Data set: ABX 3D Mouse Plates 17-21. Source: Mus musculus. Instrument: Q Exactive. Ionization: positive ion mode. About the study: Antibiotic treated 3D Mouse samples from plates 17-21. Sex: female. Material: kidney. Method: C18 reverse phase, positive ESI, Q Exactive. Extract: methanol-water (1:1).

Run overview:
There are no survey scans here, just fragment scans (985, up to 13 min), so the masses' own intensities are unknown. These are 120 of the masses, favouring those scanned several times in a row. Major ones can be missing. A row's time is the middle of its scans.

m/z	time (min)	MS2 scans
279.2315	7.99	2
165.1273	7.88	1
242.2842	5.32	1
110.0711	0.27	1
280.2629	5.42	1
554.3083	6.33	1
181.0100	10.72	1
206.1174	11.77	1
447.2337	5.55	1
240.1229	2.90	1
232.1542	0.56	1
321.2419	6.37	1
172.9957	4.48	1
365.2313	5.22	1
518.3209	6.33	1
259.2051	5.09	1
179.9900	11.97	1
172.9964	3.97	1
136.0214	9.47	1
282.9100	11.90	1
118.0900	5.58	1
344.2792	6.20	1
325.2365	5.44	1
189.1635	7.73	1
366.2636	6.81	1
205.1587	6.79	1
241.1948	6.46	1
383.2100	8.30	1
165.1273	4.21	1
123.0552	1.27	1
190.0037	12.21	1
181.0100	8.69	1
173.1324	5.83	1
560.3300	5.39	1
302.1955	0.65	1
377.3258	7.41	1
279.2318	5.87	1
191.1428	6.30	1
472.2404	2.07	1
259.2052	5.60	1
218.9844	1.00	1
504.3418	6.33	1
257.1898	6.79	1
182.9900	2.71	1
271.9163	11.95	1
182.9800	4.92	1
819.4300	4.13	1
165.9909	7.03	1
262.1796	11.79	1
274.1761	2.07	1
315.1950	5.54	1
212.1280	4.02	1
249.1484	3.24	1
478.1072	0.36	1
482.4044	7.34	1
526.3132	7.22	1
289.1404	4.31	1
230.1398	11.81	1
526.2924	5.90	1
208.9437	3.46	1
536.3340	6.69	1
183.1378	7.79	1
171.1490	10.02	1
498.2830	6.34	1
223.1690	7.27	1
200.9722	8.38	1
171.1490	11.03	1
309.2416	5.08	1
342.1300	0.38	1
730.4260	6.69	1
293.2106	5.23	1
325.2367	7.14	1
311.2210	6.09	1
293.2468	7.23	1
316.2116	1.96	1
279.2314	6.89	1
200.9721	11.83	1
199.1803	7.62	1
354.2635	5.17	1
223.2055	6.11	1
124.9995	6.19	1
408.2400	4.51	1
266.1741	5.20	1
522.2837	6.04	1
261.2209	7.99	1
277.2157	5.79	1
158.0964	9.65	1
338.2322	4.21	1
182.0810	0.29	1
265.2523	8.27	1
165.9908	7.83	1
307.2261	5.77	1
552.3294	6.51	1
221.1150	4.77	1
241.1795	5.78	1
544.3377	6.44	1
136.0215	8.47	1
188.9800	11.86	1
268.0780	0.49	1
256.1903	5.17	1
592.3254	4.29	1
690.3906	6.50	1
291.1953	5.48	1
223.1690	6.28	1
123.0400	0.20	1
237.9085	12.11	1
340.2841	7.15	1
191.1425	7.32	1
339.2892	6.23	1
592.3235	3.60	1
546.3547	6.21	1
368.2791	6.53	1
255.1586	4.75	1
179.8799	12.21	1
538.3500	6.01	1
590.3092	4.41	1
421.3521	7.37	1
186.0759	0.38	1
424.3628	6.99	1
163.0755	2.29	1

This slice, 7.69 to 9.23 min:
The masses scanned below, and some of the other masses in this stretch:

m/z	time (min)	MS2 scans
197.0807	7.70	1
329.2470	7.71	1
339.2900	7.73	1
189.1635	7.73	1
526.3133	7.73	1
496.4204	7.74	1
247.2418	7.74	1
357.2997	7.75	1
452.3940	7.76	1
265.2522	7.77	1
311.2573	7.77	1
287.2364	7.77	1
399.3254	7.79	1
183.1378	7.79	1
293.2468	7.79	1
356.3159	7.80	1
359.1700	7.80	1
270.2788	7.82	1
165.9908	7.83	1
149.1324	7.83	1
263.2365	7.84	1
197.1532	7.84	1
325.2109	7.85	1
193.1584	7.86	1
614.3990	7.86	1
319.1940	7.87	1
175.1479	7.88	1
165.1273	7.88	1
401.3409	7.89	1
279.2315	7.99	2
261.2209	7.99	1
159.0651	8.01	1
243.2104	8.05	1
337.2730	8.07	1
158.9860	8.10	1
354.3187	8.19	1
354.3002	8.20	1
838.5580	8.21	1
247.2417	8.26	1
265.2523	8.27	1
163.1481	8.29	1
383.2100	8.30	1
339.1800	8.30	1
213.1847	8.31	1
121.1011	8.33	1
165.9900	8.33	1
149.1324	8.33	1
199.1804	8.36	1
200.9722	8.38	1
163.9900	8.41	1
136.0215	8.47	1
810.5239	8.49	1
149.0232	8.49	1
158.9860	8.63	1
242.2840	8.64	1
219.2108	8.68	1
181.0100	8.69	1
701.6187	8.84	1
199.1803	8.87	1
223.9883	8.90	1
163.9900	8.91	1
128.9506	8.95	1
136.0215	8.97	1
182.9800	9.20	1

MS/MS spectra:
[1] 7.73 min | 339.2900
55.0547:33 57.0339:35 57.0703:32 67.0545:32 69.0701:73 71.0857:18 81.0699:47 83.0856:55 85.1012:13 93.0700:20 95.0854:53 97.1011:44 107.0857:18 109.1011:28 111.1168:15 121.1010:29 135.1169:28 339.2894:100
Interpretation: The ion is C21H39O3+. Likely class: Glycerolipids.
Peak assignments:
m/z 55.0547 C4H7+
m/z 57.0339 C3H5O+
m/z 57.0703 C4H9+
m/z 67.0545 C5H7+
m/z 69.0701 C5H9+
m/z 71.0857 C5H11+
m/z 81.0699 C6H9+
m/z 83.0856 C6H11+
m/z 85.1012 C6H13+
m/z 93.0700 C7H9+
m/z 95.0854 C7H11+
m/z 97.1011 C7H13+
m/z 107.0857 C8H11+
m/z 109.1011 C8H13+
m/z 111.1168 C8H15+
m/z 121.1010 C9H13+
m/z 135.1169 C10H15+
m/z 339.2894 C21H39O3+ precursor

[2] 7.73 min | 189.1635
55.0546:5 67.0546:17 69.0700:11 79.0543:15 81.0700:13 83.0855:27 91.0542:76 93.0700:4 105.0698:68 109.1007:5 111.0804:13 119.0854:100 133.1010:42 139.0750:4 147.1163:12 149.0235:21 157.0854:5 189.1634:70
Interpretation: The ion is C14H21+.
Possible structures for C14H22O [M+H-H2O]+ (probability):
C=CC=CC=CC=CC(O)CCCCC (in silico) 5%
none of these 95%
Peak assignments:
m/z 55.0546 C4H7+
m/z 67.0546 C5H7+
m/z 69.0700 C5H9+
m/z 79.0543 C6H7+
m/z 81.0700 C6H9+
m/z 83.0855 C6H11+
m/z 91.0542 C7H7+ loss of C7H14
m/z 105.0698 C8H9+ loss of C6H12
m/z 109.1007 C8H13+ loss of C6H8
m/z 119.0854 C9H11+ loss of C5H10
m/z 133.1010 C10H13+ loss of C4H8
m/z 147.1163 C11H15+ loss of C3H6
m/z 189.1634 C14H21+ precursor

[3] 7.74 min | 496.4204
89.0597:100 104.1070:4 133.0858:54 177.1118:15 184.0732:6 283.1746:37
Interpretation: C26H58NO7+; most likely C26H54O7 as [M+NH4]+. No structure assigned. Likely class: Organooxygen compounds.
Peak assignments:
m/z 283.1746 C12H27O7+

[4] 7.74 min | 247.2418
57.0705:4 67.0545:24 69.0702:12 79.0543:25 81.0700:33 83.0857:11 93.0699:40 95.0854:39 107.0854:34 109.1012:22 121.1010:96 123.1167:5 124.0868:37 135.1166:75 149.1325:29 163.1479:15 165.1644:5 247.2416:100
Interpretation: The ion is C18H31+.
Peak assignments:
m/z 57.0705 C4H9+
m/z 67.0545 C5H7+
m/z 69.0702 C5H9+
m/z 79.0543 C6H7+
m/z 81.0700 C6H9+
m/z 83.0857 C6H11+
m/z 93.0699 C7H9+
m/z 95.0854 C7H11+
m/z 107.0854 C8H11+
m/z 109.1012 C8H13+
m/z 121.1010 C9H13+
m/z 123.1167 C9H15+
m/z 135.1166 C10H15+
m/z 149.1325 C11H17+ loss of C7H14
m/z 163.1479 C12H19+ loss of C6H12
m/z 165.1644 C12H21+ loss of C6H10
m/z 247.2416 C18H31+ precursor

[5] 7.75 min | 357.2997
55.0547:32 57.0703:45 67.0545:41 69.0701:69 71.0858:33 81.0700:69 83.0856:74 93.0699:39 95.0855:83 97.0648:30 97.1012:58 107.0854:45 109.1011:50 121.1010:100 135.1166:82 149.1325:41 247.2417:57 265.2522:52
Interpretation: A weak lead: MG 18:1, C21H40O4, [M+H]+.
Peak assignments:
m/z 55.0547 C4H7+
m/z 57.0703 C4H9+
m/z 67.0545 C5H7+
m/z 69.0701 C5H9+
m/z 71.0858 C5H11+
m/z 81.0700 C6H9+
m/z 83.0856 C6H11+
m/z 93.0699 C7H9+
m/z 95.0855 C7H11+
m/z 97.0648 C6H9O+
m/z 97.1012 C7H13+
m/z 107.0854 C8H11+
m/z 109.1011 C8H13+
m/z 121.1010 C9H13+
m/z 135.1166 C10H15+
m/z 149.1325 C11H17+
m/z 247.2417 C18H31+
m/z 265.2522 C18H33O+ loss of C3H8O3

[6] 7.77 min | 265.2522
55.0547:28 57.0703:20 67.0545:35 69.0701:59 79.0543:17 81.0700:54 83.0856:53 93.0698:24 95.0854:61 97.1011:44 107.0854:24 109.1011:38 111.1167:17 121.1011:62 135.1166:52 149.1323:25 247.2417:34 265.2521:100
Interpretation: The ion is C18H33O+. Likely class: Fatty Acyls.
Peak assignments:
m/z 55.0547 C4H7+
m/z 57.0703 C4H9+
m/z 67.0545 C5H7+
m/z 69.0701 C5H9+
m/z 79.0543 C6H7+
m/z 81.0700 C6H9+
m/z 83.0856 C6H11+
m/z 93.0698 C7H9+
m/z 95.0854 C7H11+
m/z 97.1011 C7H13+
m/z 107.0854 C8H11+
m/z 109.1011 C8H13+
m/z 111.1167 C8H15+
m/z 121.1011 C9H13+
m/z 135.1166 C10H15+
m/z 149.1323 C11H17+
m/z 247.2417 C18H31+ loss of H2O
m/z 265.2521 C18H33O+ precursor

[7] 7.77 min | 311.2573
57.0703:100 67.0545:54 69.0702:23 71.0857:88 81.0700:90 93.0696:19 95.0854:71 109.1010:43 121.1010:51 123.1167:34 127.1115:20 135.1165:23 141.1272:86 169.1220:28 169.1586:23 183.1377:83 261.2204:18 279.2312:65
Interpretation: The ion is C19H35O3+. Likely class: Fatty Acyls.
Peak assignments:
m/z 57.0703 C4H9+
m/z 67.0545 C5H7+
m/z 69.0702 C5H9+
m/z 71.0857 C5H11+
m/z 81.0700 C6H9+
m/z 93.0696 C7H9+
m/z 95.0854 C7H11+
m/z 109.1010 C8H13+
m/z 121.1010 C9H13+
m/z 123.1167 C9H15+
m/z 127.1115 C8H15O+
m/z 135.1165 C10H15+
m/z 141.1272 C9H17O+
m/z 169.1220 C10H17O2+
m/z 169.1586 C11H21O+
m/z 183.1377 C11H19O2+
m/z 261.2204 C18H29O+
m/z 279.2312 C18H31O2+ loss of CH4O

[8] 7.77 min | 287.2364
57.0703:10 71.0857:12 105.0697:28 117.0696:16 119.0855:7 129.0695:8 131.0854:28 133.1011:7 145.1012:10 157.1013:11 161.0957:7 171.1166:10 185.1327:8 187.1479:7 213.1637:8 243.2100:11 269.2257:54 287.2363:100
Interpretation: The ion is C20H31O+.
Peak assignments:
m/z 57.0703 C4H9+
m/z 71.0857 C5H11+
m/z 105.0697 C8H9+
m/z 117.0696 C9H9+
m/z 119.0855 C9H11+
m/z 129.0695 C10H9+
m/z 131.0854 C10H11+
m/z 133.1011 C10H13+
m/z 145.1012 C11H13+
m/z 157.1013 C12H13+
m/z 161.0957 C11H13O+
m/z 171.1166 C13H15+
m/z 185.1327 C14H17+
m/z 187.1479 C14H19+
m/z 213.1637 C16H21+ loss of C4H10O
m/z 243.2100 C18H27+ loss of C2H4O
m/z 269.2257 C20H29+ loss of H2O
m/z 287.2363 C20H31O+ precursor

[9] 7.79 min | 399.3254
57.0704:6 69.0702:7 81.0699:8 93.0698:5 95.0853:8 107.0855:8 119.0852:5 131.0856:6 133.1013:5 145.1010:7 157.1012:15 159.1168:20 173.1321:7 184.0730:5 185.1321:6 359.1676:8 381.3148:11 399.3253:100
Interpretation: The ion is C27H43O2+. Likely class: Steroids and steroid derivatives.
Peak assignments:
m/z 57.0704 C4H9+
m/z 69.0702 C5H9+
m/z 81.0699 C6H9+
m/z 93.0698 C7H9+
m/z 95.0853 C7H11+
m/z 107.0855 C8H11+
m/z 119.0852 C9H11+
m/z 131.0856 C10H11+
m/z 133.1013 C10H13+
m/z 145.1010 C11H13+
m/z 157.1012 C12H13+
m/z 159.1168 C12H15+
m/z 173.1321 C13H17+
m/z 185.1321 C14H17+
m/z 381.3148 C27H41O+ loss of H2O
m/z 399.3253 C27H43O2+ precursor

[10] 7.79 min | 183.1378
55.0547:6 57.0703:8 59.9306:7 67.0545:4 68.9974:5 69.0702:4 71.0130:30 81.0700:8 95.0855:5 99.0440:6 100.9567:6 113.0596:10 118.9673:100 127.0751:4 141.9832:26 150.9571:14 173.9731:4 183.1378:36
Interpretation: Ion formula probably C11H19O2+. Much of the strong signal is not assigned to this ion.

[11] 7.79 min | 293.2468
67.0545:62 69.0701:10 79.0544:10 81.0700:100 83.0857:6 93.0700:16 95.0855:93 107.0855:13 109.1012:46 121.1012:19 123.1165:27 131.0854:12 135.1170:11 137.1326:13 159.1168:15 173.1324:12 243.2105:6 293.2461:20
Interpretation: A weak lead: FA 18:3 methyl ester, C19H32O2, [M+H]+.
Peak assignments:
m/z 67.0545 C5H7+
m/z 69.0701 C5H9+
m/z 79.0544 C6H7+
m/z 81.0700 C6H9+
m/z 83.0857 C6H11+
m/z 93.0700 C7H9+
m/z 95.0855 C7H11+
m/z 107.0855 C8H11+
m/z 109.1012 C8H13+
m/z 121.1012 C9H13+
m/z 123.1165 C9H15+
m/z 131.0854 C10H11+
m/z 135.1170 C10H15+
m/z 137.1326 C10H17+
m/z 159.1168 C12H15+
m/z 243.2105 C18H27+
m/z 293.2461 C19H33O2+ precursor

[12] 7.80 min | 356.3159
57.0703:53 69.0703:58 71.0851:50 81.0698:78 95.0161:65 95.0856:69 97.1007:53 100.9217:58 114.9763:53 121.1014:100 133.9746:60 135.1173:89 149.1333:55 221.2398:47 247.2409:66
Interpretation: The ion is C21H42NO3+.
Peak assignments:
m/z 57.0703 C4H9+
m/z 69.0703 C5H9+
m/z 71.0851 C5H11+
m/z 81.0698 C6H9+
m/z 95.0856 C7H11+
m/z 97.1007 C7H13+
m/z 121.1014 C9H13+
m/z 135.1173 C10H15+
m/z 149.1333 C11H17+
m/z 247.2409 C18H31+

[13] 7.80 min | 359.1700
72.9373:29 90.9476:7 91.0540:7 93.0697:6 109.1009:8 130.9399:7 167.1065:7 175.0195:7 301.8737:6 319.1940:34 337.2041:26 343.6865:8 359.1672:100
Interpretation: Low-mass fragments fit 109.1009 C8H13+, 93.0697 C7H9+, 91.0540 C7H7+. Commonly read as 91.0540 (benzyl or tropylium), though other structures fit. No formula scored well. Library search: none.

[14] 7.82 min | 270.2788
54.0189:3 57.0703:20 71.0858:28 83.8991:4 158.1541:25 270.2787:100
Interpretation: C17H36NO+; most likely C17H35NO as [M+H]+. No structure assigned.
Possible structures for C17H35NO [M+H]+ (probability):
N,N-bis(2-ethylhexyl)formamide, CCCCC(CC)CN(C=O)CC(CC)CCCC 28%
N,N-dioctylformamide, CCCCCCCCN(C=O)CCCCCCCC 6%
N-octylnonanamide, CCCCCCCCNC(=O)CCCCCCCC 4%
none of these 62%
Peak assignments:
m/z 57.0703 C4H9+
m/z 71.0858 C5H11+
m/z 158.1541 C9H20NO+
m/z 270.2787 C17H36NO+ precursor

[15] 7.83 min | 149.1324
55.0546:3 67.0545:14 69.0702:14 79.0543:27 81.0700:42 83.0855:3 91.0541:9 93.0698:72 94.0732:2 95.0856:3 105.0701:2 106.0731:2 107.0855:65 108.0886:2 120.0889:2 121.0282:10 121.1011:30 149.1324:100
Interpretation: The ion is C11H17+.
Peak assignments:
m/z 55.0546 C4H7+ loss of C7H10
m/z 67.0545 C5H7+ loss of C6H10
m/z 69.0702 C5H9+ loss of C6H8
m/z 79.0543 C6H7+ loss of C5H10
m/z 81.0700 C6H9+ loss of C5H8
m/z 91.0541 C7H7+ loss of C4H10
m/z 93.0698 C7H9+ loss of C4H8
m/z 95.0856 C7H11+ loss of C4H6
m/z 107.0855 C8H11+ loss of C3H6
m/z 121.1011 C9H13+ loss of C2H4
m/z 149.1324 C11H17+ precursor

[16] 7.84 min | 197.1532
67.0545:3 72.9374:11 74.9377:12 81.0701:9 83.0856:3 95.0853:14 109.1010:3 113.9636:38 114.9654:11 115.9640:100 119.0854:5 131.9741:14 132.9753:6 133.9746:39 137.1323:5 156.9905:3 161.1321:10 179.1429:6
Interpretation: Ion formula probably C12H21O2+. Much of the strong signal is not assigned to this ion.

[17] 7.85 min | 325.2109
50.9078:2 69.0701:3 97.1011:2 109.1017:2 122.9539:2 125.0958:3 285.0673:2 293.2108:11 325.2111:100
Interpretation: Low-mass fragments fit 125.0958 C8H13O+, 109.1017 C8H13+, 97.1011 C7H13+, 69.0701 C5H9+. No formula scored well. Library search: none.

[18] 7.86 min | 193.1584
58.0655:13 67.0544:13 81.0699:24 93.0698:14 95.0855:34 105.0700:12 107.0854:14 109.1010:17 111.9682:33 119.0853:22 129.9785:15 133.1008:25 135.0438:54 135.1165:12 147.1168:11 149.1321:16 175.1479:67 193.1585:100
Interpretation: C13H21O+; most likely C13H20O as [M+H]+. No structure assigned.
Peak assignments:
m/z 67.0544 C5H7+
m/z 81.0699 C6H9+
m/z 93.0698 C7H9+
m/z 95.0855 C7H11+ loss of C6H10O
m/z 105.0700 C8H9+ loss of C5H12O
m/z 107.0854 C8H11+ loss of C5H10O
m/z 109.1010 C8H13+ loss of C5H8O
m/z 119.0853 C9H11+ loss of C4H10O
m/z 133.1008 C10H13+ loss of C3H8O
m/z 135.1165 C10H15+ loss of C3H6O
m/z 147.1168 C11H15+ loss of C2H6O
m/z 149.1321 C11H17+ loss of C2H4O
m/z 175.1479 C13H19+ loss of H2O
m/z 193.1585 C13H21O+ precursor

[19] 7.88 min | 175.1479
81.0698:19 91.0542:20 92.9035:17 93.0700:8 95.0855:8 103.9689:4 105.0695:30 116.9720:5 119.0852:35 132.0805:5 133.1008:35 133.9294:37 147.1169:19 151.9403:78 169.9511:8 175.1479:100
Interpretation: Comes out with scan 18, and together they fit one molecule, C13H20O, as [M+H]+ there and [M+H-H2O]+ here. The ion is then C13H19+.
Peak assignments:
m/z 81.0698 C6H9+ loss of C7H10
m/z 91.0542 C7H7+ loss of C6H12
m/z 93.0700 C7H9+ loss of C6H10
m/z 95.0855 C7H11+ loss of C6H8
m/z 105.0695 C8H9+ loss of C5H10
m/z 119.0852 C9H11+ loss of C4H8
m/z 133.1008 C10H13+ loss of C3H6
m/z 147.1169 C11H15+ loss of C2H4
m/z 175.1479 C13H19+ precursor

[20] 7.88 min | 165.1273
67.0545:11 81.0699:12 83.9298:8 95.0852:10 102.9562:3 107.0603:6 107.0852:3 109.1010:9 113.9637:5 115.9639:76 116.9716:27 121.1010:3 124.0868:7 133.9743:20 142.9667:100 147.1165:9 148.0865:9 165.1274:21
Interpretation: Ion formula probably C11H17O+. Much of the strong signal is not assigned to this ion.

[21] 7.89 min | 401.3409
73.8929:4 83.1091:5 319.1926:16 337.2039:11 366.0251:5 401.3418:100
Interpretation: Ion formula probably C27H45O2+.

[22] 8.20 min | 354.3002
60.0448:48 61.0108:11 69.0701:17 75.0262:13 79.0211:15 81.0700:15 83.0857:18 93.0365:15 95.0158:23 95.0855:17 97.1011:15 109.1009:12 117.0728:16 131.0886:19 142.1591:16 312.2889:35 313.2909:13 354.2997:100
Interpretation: C21H40NO3+; most likely C21H39NO3 as [M+H]+. No structure assigned.
Possible structures (probability):
methyl 10-acetamido-9-hydroxyoctadecanoate, CCCCCCCCC(NC(C)=O)C(O)CCCCCCCC(=O)OC as [M+H-H2O]+ 18%
CCCCCCCCC1N=C(C)OC1CCCCCCCC(=O)OC as [M+H]+ 8%
methyl 8-[(2S,3R)-1-acetyl-3-octylaziridin-2-yl]octanoate, CCCCCCCCC1C(CCCCCCCC(=O)OC)N1C(C)=O as [M+H]+ 7%
CCCCCCCCC1OC(C)=NC1CCCCCCCC(=O)OC as [M+H]+ 6%
none of these 61%
Peak assignments:
m/z 60.0448 C2H6NO+
m/z 69.0701 C5H9+
m/z 81.0700 C6H9+
m/z 83.0857 C6H11+
m/z 95.0855 C7H11+
m/z 97.1011 C7H13+
m/z 109.1009 C8H13+
m/z 142.1591 C9H20N+
m/z 312.2889 C19H38NO2+ loss of C2H2O
m/z 354.2997 C21H40NO3+ precursor

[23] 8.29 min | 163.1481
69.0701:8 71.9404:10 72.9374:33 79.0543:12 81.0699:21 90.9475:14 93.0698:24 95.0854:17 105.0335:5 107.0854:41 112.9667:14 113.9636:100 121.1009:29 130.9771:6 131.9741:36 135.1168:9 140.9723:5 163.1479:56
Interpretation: The ion is C12H19+. A better scan would help confirm this. Much of the strong signal is not assigned to this ion.

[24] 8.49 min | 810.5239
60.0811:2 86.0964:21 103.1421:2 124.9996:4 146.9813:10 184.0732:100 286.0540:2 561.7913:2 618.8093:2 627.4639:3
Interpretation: C44H77NO10P+; most likely C44H76NO10P as [M+H]+. No structure assigned. Likely class: Glycerophospholipids.
Possible structures (probability):
CCCCCCCCCCCCCCCC(=O)OCC(COP(=O)([O-])OCC[N+](C)(C)C)OC(=O)CCCC=CCC1C=CC(=O)C1=CC1OC1CCCCC as [M+H]+ 4%
CCCCCC=CC=CC(=O)CCCCCCCC(=O)OC(COC(=O)CCCCCCCCc1oc(CCC)c(C)c1C)COP(=O)(O)OCC[N+](C)(C)C as [M+H]+ 3%
CCC=CCC(O)C=CC=CCCCCCCCC(=O)OC(COC(=O)CCCCCCCCc1oc(CCC)c(C)c1C)COP(=O)(O)OCC[N+](C)(C)C as [M+H]+ 3%
CCC=CCC(O)C=CC=CCCCCCCCC(=O)OCC(COP(=O)(O)OCC[N+](C)(C)C)OC(=O)CCCCCCCCc1oc(CCC)c(C)c1C as [M+H]+ 3%
none of these 87%
Peak assignments:
m/z 86.0964 C5H12N+
m/z 124.9996 C2H6O4P+
m/z 184.0732 C5H15NO4P+

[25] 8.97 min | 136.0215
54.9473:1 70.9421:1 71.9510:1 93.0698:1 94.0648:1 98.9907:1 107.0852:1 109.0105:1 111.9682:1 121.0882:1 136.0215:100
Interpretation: Ion formula probably C7H6NS+. A better scan would help confirm this.

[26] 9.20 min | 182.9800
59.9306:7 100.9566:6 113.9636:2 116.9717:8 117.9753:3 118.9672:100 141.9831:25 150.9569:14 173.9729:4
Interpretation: Likely inorganic or metal-containing ion.

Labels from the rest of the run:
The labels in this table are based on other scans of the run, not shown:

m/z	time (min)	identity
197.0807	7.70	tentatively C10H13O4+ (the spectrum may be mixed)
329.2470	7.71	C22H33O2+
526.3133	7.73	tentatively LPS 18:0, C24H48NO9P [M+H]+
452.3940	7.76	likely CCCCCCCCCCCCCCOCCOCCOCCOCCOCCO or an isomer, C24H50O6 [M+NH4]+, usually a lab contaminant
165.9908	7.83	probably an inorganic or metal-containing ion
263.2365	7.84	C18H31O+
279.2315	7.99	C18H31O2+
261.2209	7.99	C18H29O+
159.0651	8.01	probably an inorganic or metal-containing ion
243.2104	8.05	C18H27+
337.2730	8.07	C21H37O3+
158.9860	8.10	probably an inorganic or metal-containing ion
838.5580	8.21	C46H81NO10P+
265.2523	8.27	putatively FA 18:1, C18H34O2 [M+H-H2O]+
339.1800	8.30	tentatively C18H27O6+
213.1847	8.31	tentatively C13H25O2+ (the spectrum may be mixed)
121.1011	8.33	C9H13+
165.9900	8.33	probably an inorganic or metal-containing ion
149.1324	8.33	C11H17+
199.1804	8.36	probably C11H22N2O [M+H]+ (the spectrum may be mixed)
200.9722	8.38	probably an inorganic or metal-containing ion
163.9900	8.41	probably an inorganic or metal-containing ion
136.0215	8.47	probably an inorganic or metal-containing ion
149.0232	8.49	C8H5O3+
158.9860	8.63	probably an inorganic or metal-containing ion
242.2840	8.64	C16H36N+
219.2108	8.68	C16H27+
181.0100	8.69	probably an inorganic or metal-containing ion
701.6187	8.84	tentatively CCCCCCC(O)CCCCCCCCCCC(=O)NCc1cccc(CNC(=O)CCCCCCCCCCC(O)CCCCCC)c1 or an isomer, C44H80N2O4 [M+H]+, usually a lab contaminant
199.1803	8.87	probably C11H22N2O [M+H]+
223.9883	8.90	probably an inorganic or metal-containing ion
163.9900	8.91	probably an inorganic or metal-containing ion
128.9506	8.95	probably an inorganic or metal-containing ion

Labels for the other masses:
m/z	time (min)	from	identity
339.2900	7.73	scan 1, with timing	probably [M+H-H2O]+ of the molecule that gives 357.2997 (tentatively MG 18:1)
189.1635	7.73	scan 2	C14H21+
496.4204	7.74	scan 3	probably C26H54O7 [M+NH4]+, in a PEG-type series, so probably a contaminant
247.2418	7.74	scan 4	C18H31+
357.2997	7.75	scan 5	tentatively MG 18:1, C21H40O4 [M+H]+
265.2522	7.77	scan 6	C18H33O+
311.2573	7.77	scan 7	C19H35O3+
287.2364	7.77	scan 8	C20H31O+
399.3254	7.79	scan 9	C27H43O2+
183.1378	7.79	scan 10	tentatively C11H19O2+ (the spectrum may be mixed)
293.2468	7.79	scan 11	tentatively FA 18:3 methyl ester, C19H32O2 [M+H]+
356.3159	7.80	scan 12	C21H42NO3+
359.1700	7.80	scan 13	unknown
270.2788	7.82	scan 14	probably C17H35NO [M+H]+
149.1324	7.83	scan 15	C11H17+
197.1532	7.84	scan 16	tentatively C12H21O2+ (the spectrum may be mixed)
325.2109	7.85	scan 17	unknown
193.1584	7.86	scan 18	probably C13H20O [M+H]+
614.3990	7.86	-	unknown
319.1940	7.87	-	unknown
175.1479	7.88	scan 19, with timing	probably [M+H-H2O]+ of the molecule that gives 193.1584 (C13H20O)
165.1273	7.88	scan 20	tentatively C11H17O+ (the spectrum may be mixed)
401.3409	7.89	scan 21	tentatively C27H45O2+
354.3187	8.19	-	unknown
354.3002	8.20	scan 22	probably C21H39NO3 [M+H]+
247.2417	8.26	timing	probably [M+H-2H2O]+ of the molecule that gives 265.2523 (putatively FA 18:1)
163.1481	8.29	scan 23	probably C12H19+ (the spectrum may be mixed)
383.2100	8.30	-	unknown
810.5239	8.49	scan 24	probably C44H76NO10P [M+H]+
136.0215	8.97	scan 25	tentatively C7H6NS+
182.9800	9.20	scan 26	probably an inorganic or metal-containing ion

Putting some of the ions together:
- At 7.75 min, 2 masses probably come from one molecule, tentatively MG 18:1 (C21H40O4): 357.2997 [M+H]+ and 339.2900 [M+H-H2O]+.
- At 7.86 min, 2 masses probably come from one molecule, C13H20O: 193.1584 [M+H]+ and 175.1479 [M+H-H2O]+.
- At 8.27 min, 2 masses probably come from one molecule, putatively FA 18:1 (C18H34O2): 265.2523 [M+H-H2O]+ and 247.2417 [M+H-2H2O]+.